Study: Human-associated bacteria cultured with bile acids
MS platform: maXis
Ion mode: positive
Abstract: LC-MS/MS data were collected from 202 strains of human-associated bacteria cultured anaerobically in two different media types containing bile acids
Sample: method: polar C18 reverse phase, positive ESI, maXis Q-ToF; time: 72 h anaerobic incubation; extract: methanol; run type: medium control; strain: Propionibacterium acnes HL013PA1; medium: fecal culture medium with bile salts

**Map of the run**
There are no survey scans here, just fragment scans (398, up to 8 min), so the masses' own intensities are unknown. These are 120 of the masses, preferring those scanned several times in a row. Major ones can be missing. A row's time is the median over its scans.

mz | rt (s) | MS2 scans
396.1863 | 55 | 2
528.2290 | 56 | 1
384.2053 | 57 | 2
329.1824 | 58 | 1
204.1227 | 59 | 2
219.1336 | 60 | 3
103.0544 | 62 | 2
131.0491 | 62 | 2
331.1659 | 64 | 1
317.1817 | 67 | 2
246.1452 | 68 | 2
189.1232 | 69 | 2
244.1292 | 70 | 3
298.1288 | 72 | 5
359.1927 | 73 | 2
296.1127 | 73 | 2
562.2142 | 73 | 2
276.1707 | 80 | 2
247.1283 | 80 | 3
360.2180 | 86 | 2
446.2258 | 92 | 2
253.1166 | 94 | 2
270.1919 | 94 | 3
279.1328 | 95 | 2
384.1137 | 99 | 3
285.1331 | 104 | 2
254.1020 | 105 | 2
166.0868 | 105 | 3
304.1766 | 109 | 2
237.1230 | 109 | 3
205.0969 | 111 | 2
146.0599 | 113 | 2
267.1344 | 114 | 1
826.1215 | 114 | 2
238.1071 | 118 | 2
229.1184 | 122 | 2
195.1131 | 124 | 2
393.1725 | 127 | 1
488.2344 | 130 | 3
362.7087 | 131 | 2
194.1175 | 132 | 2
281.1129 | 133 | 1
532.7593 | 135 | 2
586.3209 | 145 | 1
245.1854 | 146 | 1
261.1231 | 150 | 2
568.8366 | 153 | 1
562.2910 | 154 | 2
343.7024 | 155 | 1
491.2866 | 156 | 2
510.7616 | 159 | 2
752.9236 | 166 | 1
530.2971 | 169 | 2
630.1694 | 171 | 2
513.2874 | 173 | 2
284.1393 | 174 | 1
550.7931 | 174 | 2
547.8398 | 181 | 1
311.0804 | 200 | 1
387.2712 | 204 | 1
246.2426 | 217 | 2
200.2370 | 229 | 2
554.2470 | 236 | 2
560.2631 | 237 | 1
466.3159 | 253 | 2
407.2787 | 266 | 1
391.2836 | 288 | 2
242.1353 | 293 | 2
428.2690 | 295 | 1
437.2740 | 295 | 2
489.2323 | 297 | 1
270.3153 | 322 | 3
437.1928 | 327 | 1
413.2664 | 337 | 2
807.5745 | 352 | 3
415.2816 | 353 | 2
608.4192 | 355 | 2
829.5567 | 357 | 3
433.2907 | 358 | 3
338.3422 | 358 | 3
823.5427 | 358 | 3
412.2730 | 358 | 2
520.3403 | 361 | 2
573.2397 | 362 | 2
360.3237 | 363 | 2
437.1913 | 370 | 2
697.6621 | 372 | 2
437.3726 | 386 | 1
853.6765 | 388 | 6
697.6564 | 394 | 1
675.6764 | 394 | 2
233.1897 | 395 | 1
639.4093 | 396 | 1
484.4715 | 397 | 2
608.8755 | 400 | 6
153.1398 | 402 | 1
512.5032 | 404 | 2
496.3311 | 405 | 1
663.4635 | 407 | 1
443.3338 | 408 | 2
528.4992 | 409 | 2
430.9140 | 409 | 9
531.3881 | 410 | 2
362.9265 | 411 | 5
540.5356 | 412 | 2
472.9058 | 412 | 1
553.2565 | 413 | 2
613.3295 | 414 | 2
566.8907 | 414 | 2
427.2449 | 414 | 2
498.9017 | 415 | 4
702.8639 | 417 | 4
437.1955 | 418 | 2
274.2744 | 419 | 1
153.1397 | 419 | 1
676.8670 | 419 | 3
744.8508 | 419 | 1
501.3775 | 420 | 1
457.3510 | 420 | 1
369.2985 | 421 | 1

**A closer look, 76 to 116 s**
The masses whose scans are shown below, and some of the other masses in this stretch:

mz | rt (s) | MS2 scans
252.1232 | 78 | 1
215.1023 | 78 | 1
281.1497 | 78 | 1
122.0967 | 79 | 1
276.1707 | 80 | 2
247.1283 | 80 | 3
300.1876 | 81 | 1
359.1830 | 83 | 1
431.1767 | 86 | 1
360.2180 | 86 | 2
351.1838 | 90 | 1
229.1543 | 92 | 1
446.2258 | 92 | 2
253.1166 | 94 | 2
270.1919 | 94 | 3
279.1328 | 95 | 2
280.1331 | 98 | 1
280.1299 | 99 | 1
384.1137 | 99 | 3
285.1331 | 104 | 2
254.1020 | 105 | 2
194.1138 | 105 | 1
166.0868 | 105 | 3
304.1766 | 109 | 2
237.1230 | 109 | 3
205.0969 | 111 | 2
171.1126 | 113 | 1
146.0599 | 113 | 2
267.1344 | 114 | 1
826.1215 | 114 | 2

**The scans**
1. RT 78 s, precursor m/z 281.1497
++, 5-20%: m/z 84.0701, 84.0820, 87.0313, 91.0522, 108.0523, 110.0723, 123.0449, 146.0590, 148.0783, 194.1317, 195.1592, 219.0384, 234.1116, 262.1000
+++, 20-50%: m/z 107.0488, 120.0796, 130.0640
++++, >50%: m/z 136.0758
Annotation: Tentative composition C14H21N2O4+.

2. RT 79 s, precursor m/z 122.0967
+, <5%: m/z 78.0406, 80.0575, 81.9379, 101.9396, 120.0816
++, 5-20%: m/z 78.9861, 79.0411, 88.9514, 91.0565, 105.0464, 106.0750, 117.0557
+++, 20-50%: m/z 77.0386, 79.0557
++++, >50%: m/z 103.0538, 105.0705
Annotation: Losses from the precursor: NH3 to 105.0705, C2H7N to 77.0386. Fragments with one fitting formula: 105.0705 C8H9+, 77.0386 C6H5+. No confident formula. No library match.

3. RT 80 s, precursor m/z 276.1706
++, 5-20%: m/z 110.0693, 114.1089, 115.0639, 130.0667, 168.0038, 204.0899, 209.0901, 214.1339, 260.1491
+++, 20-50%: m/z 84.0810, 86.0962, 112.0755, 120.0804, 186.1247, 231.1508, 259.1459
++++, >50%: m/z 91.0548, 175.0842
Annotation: C15H22N3O2+; most likely C15H21N3O2 as [M+H]+. No structure assigned.

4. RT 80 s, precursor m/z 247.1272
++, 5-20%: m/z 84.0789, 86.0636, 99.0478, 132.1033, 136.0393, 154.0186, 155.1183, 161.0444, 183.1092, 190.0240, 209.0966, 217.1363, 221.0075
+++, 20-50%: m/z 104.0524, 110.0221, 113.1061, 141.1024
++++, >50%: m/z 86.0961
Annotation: Tentative composition C10H19N2O5+. A better scan would help confirm this.

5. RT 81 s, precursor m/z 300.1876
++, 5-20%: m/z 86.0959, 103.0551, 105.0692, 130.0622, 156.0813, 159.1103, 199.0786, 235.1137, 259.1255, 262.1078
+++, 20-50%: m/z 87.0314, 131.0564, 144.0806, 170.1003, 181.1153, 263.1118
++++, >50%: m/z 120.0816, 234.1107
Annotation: Fragments with one fitting formula: 86.0959 C5H12N+. Often a marker: 86.0959 (leucine or isoleucine immonium); isomers are possible. No confident formula. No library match.

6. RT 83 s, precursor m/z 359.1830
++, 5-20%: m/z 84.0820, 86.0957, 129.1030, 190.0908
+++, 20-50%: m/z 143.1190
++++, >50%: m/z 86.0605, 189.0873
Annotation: Fragments with one fitting formula: 129.1030 C6H13N2O+, 86.0957 C5H12N+, 86.0605 C4H8NO+. Often a marker: 86.0957 (leucine or isoleucine immonium); isomers are possible. No confident formula. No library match.

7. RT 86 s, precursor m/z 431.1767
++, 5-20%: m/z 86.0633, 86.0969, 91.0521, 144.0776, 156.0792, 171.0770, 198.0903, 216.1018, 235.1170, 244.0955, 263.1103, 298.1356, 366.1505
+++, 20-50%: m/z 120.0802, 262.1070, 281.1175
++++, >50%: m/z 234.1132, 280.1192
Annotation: Tentative composition C19H28NO10+. The selected precursor is its M+1 isotope peak. Estimated probability 0.61.

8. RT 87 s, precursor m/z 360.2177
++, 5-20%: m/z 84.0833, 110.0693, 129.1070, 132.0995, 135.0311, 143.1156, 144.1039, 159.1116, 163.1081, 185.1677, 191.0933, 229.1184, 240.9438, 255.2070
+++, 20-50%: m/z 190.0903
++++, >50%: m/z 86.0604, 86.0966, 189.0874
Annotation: Tentative composition C21H30NO4+. Some main peaks are unassigned, so the spectrum may be mixed.

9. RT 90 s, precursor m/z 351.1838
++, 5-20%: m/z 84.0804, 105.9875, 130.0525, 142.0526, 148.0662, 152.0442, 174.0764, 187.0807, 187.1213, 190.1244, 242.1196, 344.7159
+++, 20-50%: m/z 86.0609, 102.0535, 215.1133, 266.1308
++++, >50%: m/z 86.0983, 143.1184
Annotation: Fragments with one fitting formula: 143.1184 C7H15N2O+, 86.0609 C4H8NO+, 84.0804 C5H10N+. Often a marker: 84.0804 (lysine or pipecolate immonium); isomers are possible. No confident formula. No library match.

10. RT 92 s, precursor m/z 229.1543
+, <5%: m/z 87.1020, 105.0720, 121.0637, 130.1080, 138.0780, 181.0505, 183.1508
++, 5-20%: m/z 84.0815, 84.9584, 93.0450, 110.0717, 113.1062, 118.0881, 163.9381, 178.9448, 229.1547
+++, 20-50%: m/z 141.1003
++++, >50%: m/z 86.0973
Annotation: C11H21N2O3+; most likely C11H20N2O3 as [M+H]+. No structure assigned. A better scan would help confirm this. Estimated probability 0.81.
Fragment ions: m/z 84.0815 C5H10N+; m/z 86.0973 C5H12N+; m/z 93.0450 C5H5N2+; m/z 229.1547 C11H21N2O3+ (precursor)

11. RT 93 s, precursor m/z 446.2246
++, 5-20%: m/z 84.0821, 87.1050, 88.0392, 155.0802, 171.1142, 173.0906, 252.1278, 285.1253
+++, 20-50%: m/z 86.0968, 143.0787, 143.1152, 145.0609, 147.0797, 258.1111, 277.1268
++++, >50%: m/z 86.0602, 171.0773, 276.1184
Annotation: C18H32N5O8+; most likely C18H31N5O8 as [M+H]+. No structure assigned. A better scan would help confirm this. Estimated probability 0.84.
Fragment ions: m/z 86.0602 C4H8NO+; m/z 86.0968 C5H12N+; m/z 88.0392 C3H6NO2+; m/z 145.0609 C5H9N2O3+; m/z 147.0797 C10H11O+; m/z 155.0802 C5H9N5O+•; m/z 171.0773 C7H11N2O3+; m/z 258.1111 C15H16NO3+; m/z 276.1184 C10H18N3O6+

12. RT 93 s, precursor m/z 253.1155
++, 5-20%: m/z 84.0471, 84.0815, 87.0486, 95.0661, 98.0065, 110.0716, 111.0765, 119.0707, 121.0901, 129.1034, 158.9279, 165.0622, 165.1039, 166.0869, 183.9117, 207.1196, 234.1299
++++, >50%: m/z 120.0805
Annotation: Fragments with one fitting formula: 119.0707 C5H11O3+, 84.0815 C5H10N+. No confident formula. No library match.

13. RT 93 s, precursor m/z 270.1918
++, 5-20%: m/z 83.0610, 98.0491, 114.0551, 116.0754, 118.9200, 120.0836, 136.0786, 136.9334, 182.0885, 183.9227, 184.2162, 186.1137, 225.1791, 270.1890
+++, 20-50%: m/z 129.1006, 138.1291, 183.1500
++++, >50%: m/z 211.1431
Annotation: Tentative composition C12H24N5O2+. A better scan would help confirm this.

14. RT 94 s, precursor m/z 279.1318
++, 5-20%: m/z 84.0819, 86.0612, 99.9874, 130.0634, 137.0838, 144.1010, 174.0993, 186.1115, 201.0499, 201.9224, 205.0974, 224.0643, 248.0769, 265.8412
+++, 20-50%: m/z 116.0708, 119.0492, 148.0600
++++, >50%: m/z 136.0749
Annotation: Fragments with one fitting formula: 116.0708 C5H10NO2+. No confident formula. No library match.

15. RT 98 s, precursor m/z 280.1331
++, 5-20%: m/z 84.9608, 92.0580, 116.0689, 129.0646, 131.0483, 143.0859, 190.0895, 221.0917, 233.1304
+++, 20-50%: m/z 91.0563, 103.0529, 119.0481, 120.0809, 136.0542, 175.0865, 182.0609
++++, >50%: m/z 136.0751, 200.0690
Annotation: Tentative composition C18H18NO2+. A better scan would help confirm this.

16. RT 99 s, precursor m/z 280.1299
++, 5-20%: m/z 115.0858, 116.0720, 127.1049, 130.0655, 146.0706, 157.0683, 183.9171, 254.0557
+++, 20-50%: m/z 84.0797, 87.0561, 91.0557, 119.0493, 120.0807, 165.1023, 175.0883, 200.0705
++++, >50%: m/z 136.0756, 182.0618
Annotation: [M+H]+ of C13H17N3O4; a weak lead is asparaginyl-phenylalanine, NC(=O)CC(N)C(=O)NC(Cc1ccccc1)C(=O)O or something close to it. A better scan would help confirm this. Estimated probability 0.58.
Fragment ions: m/z 87.0561 C3H7N2O+; m/z 115.0858 C5H11N2O+; m/z 119.0493 C8H7O+; m/z 120.0807 C8H10N+; m/z 130.0655 C9H8N+; m/z 136.0756 C8H10NO+; m/z 146.0706 C8H8N3+; m/z 165.1023 C9H13N2O+; m/z 200.0705 C12H10NO2+
Candidates for C13H17N3O4 [M+H]+, with the chance of each: asparaginyl-phenylalanine, NC(=O)CC(N)C(=O)NC(Cc1ccccc1)C(=O)O (22%); NC(=O)C(Cc1ccccc1)NC(=O)C(N)CC(=O)O (7%); Phe-Asn, NC(=O)CC(NC(=O)C(N)Cc1ccccc1)C(=O)O (3%); not listed (68%)

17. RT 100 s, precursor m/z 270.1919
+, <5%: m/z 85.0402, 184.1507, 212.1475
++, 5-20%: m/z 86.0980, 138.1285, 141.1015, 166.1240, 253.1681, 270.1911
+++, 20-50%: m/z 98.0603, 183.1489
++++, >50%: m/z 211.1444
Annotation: C12H24N5O2+; most likely C12H23N5O2 as [M+H]+. No structure assigned. Estimated probability 0.97. Likely class: Carboxylic acids and derivatives.
Fragment ions: m/z 85.0402 C3H5N2O+; m/z 98.0603 C5H8NO+; m/z 138.1285 C9H16N+; m/z 141.1015 C7H13N2O+; m/z 183.1489 C10H19N2O+ loss of C2H5N3O; m/z 211.1444 C11H19N2O2+ loss of CH5N3; m/z 270.1911 C12H24N5O2+ (precursor)
Candidates for C12H23N5O2 [M+H]+, with the chance of each: cyclo(L-Leu-Arg), CC(C)CC1NC(=O)C(CCCNC(=N)N)NC1=O (44%); CCC(C)C1NC(=O)C(CCCNC(=N)N)NC1=O (in silico) (7%); not listed (49%)

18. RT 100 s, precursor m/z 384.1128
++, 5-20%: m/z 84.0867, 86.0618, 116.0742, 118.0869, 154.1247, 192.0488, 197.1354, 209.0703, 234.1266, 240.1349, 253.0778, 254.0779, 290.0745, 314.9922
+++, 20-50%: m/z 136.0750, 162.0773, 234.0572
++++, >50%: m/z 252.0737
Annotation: Tentatively S-N6-succinyladenosine, O=C(O)CC(Nc1ncnc2c1ncn2C1OC(CO)C(O)C1O)C(=O)O (C14H17N5O8, [M+H]+). A better scan would help confirm this. Estimated probability 0.60.
Fragment ions: m/z 118.0869 C5H12NO2+; m/z 136.0750 C8H10NO+; m/z 162.0773 C7H8N5+; m/z 209.0703 C13H9N2O+; m/z 240.1349 C11H18N3O3+; m/z 252.0737 C9H10N5O4+
Candidates for C14H17N5O8 [M+H]+, with the chance of each: S-N6-succinyladenosine, O=C(O)CC(Nc1ncnc2c1ncn2C1OC(CO)C(O)C1O)C(=O)O (60%); not listed (40%)

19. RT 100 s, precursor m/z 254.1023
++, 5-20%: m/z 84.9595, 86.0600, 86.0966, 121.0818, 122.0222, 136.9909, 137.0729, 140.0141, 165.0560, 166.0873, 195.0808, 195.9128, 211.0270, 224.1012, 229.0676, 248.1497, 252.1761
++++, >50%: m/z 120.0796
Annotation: Tentative composition C12H16NO5+. A better scan would help confirm this.

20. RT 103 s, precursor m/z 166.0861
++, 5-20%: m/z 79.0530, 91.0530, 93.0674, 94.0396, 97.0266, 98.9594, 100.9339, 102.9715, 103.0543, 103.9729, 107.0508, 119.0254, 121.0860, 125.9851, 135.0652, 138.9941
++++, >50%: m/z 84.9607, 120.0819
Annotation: The ion is C9H12NO2+. A better scan would help confirm this. Some main peaks are unassigned, so the spectrum may be mixed.

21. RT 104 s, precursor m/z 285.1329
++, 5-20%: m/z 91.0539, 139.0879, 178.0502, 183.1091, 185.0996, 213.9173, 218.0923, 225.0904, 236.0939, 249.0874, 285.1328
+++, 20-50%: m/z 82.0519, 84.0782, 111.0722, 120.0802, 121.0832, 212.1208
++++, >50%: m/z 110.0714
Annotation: Tentative composition C15H17N4O2+. A better scan would help confirm this.

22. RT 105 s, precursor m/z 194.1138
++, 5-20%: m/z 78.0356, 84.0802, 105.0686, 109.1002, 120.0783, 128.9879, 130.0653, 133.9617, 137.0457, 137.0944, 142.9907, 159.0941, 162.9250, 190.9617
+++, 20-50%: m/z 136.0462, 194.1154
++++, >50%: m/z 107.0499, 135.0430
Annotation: Fragments with one fitting formula: 84.0802 C5H10N+. No confident formula. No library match.

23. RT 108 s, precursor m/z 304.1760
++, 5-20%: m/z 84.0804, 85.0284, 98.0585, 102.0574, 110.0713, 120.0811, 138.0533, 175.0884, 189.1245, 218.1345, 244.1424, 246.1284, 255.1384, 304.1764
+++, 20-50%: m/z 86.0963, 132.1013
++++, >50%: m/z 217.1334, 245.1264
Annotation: [M+H]+ of C15H21N5O2; a weak lead is N=C(N)NCCCC1NC(=O)C(Cc2ccccc2)NC1=O or something close to it. A better scan would help confirm this. Estimated probability 0.55.
Fragment ions: m/z 84.0804 C5H10N+; m/z 85.0284 C4H5O2+; m/z 86.0963 C5H12N+; m/z 110.0713 C5H8N3+; m/z 120.0811 C8H10N+; m/z 132.1013 C6H14NO2+; m/z 217.1334 C13H17N2O+ loss of C2H5N3O; m/z 245.1264 C12H15N5O+•; m/z 304.1764 C15H22N5O2+ (precursor)

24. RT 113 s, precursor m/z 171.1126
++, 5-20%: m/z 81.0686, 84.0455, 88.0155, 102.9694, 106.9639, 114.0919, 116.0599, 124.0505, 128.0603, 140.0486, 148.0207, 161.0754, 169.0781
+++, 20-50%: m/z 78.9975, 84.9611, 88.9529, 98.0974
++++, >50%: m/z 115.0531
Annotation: Tentative composition C8H15N2O2+. Some main peaks are unassigned, so the spectrum may be mixed.

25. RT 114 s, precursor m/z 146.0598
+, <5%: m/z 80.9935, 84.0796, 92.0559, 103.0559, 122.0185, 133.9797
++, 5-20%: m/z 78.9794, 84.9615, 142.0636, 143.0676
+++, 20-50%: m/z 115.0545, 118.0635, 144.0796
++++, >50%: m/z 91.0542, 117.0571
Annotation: The ion is C9H8NO+. May be an in-source fragment. Estimated probability 1.00.
Fragment ions: m/z 91.0542 C7H7+ loss of C2HNO; m/z 117.0571 C8H7N+•

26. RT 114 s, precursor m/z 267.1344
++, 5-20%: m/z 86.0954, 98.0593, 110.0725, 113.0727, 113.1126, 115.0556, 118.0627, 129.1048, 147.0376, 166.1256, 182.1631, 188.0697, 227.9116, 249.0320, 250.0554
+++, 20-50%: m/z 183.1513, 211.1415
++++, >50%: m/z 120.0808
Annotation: Tentative composition C13H19N2O4+. Estimated probability 0.55. Likely class: Carboxylic acids and derivatives.
Fragment ions: m/z 98.0593 C5H8NO+; m/z 120.0808 C8H10N+; m/z 188.0697 C11H10NO2+

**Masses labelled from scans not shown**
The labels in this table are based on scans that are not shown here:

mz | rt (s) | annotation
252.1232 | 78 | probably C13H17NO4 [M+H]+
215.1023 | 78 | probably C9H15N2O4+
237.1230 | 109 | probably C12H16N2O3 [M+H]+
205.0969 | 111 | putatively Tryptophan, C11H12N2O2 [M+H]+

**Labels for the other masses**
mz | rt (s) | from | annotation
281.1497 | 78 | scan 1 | tentatively C14H21N2O4+
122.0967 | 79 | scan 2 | unknown
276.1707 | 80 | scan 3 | probably C15H21N3O2 [M+H]+
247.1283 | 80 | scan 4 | tentatively C10H19N2O5+
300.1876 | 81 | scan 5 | unknown
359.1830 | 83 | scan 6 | unknown
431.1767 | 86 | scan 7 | perhaps an isotope peak of C19H28NO10+
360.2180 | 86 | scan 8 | tentatively C21H30NO4+ (the spectrum may be mixed)
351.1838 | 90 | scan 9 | unknown
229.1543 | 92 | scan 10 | probably C11H20N2O3 [M+H]+
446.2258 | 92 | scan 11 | probably C18H31N5O8 [M+H]+
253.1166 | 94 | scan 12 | unknown
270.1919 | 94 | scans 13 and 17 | probably C12H23N5O2 [M+H]+
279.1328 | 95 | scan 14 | unknown
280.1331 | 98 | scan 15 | tentatively C18H18NO2+
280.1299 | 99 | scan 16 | tentatively asparaginyl-phenylalanine or an isomer, C13H17N3O4 [M+H]+
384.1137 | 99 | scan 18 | tentatively S-N6-succinyladenosine, C14H17N5O8 [M+H]+
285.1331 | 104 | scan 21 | tentatively C15H17N4O2+
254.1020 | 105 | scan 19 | tentatively C12H16NO5+
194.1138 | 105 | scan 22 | unknown
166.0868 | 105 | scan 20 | probably C9H12NO2+ (the spectrum may be mixed)
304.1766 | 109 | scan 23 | tentatively N=C(N)NCCCC1NC(=O)C(Cc2ccccc2)NC1=O or an isomer, C15H21N5O2 [M+H]+
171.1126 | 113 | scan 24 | tentatively C8H15N2O2+ (the spectrum may be mixed)
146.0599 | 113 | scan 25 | C9H8NO+
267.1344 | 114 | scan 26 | tentatively C13H19N2O4+
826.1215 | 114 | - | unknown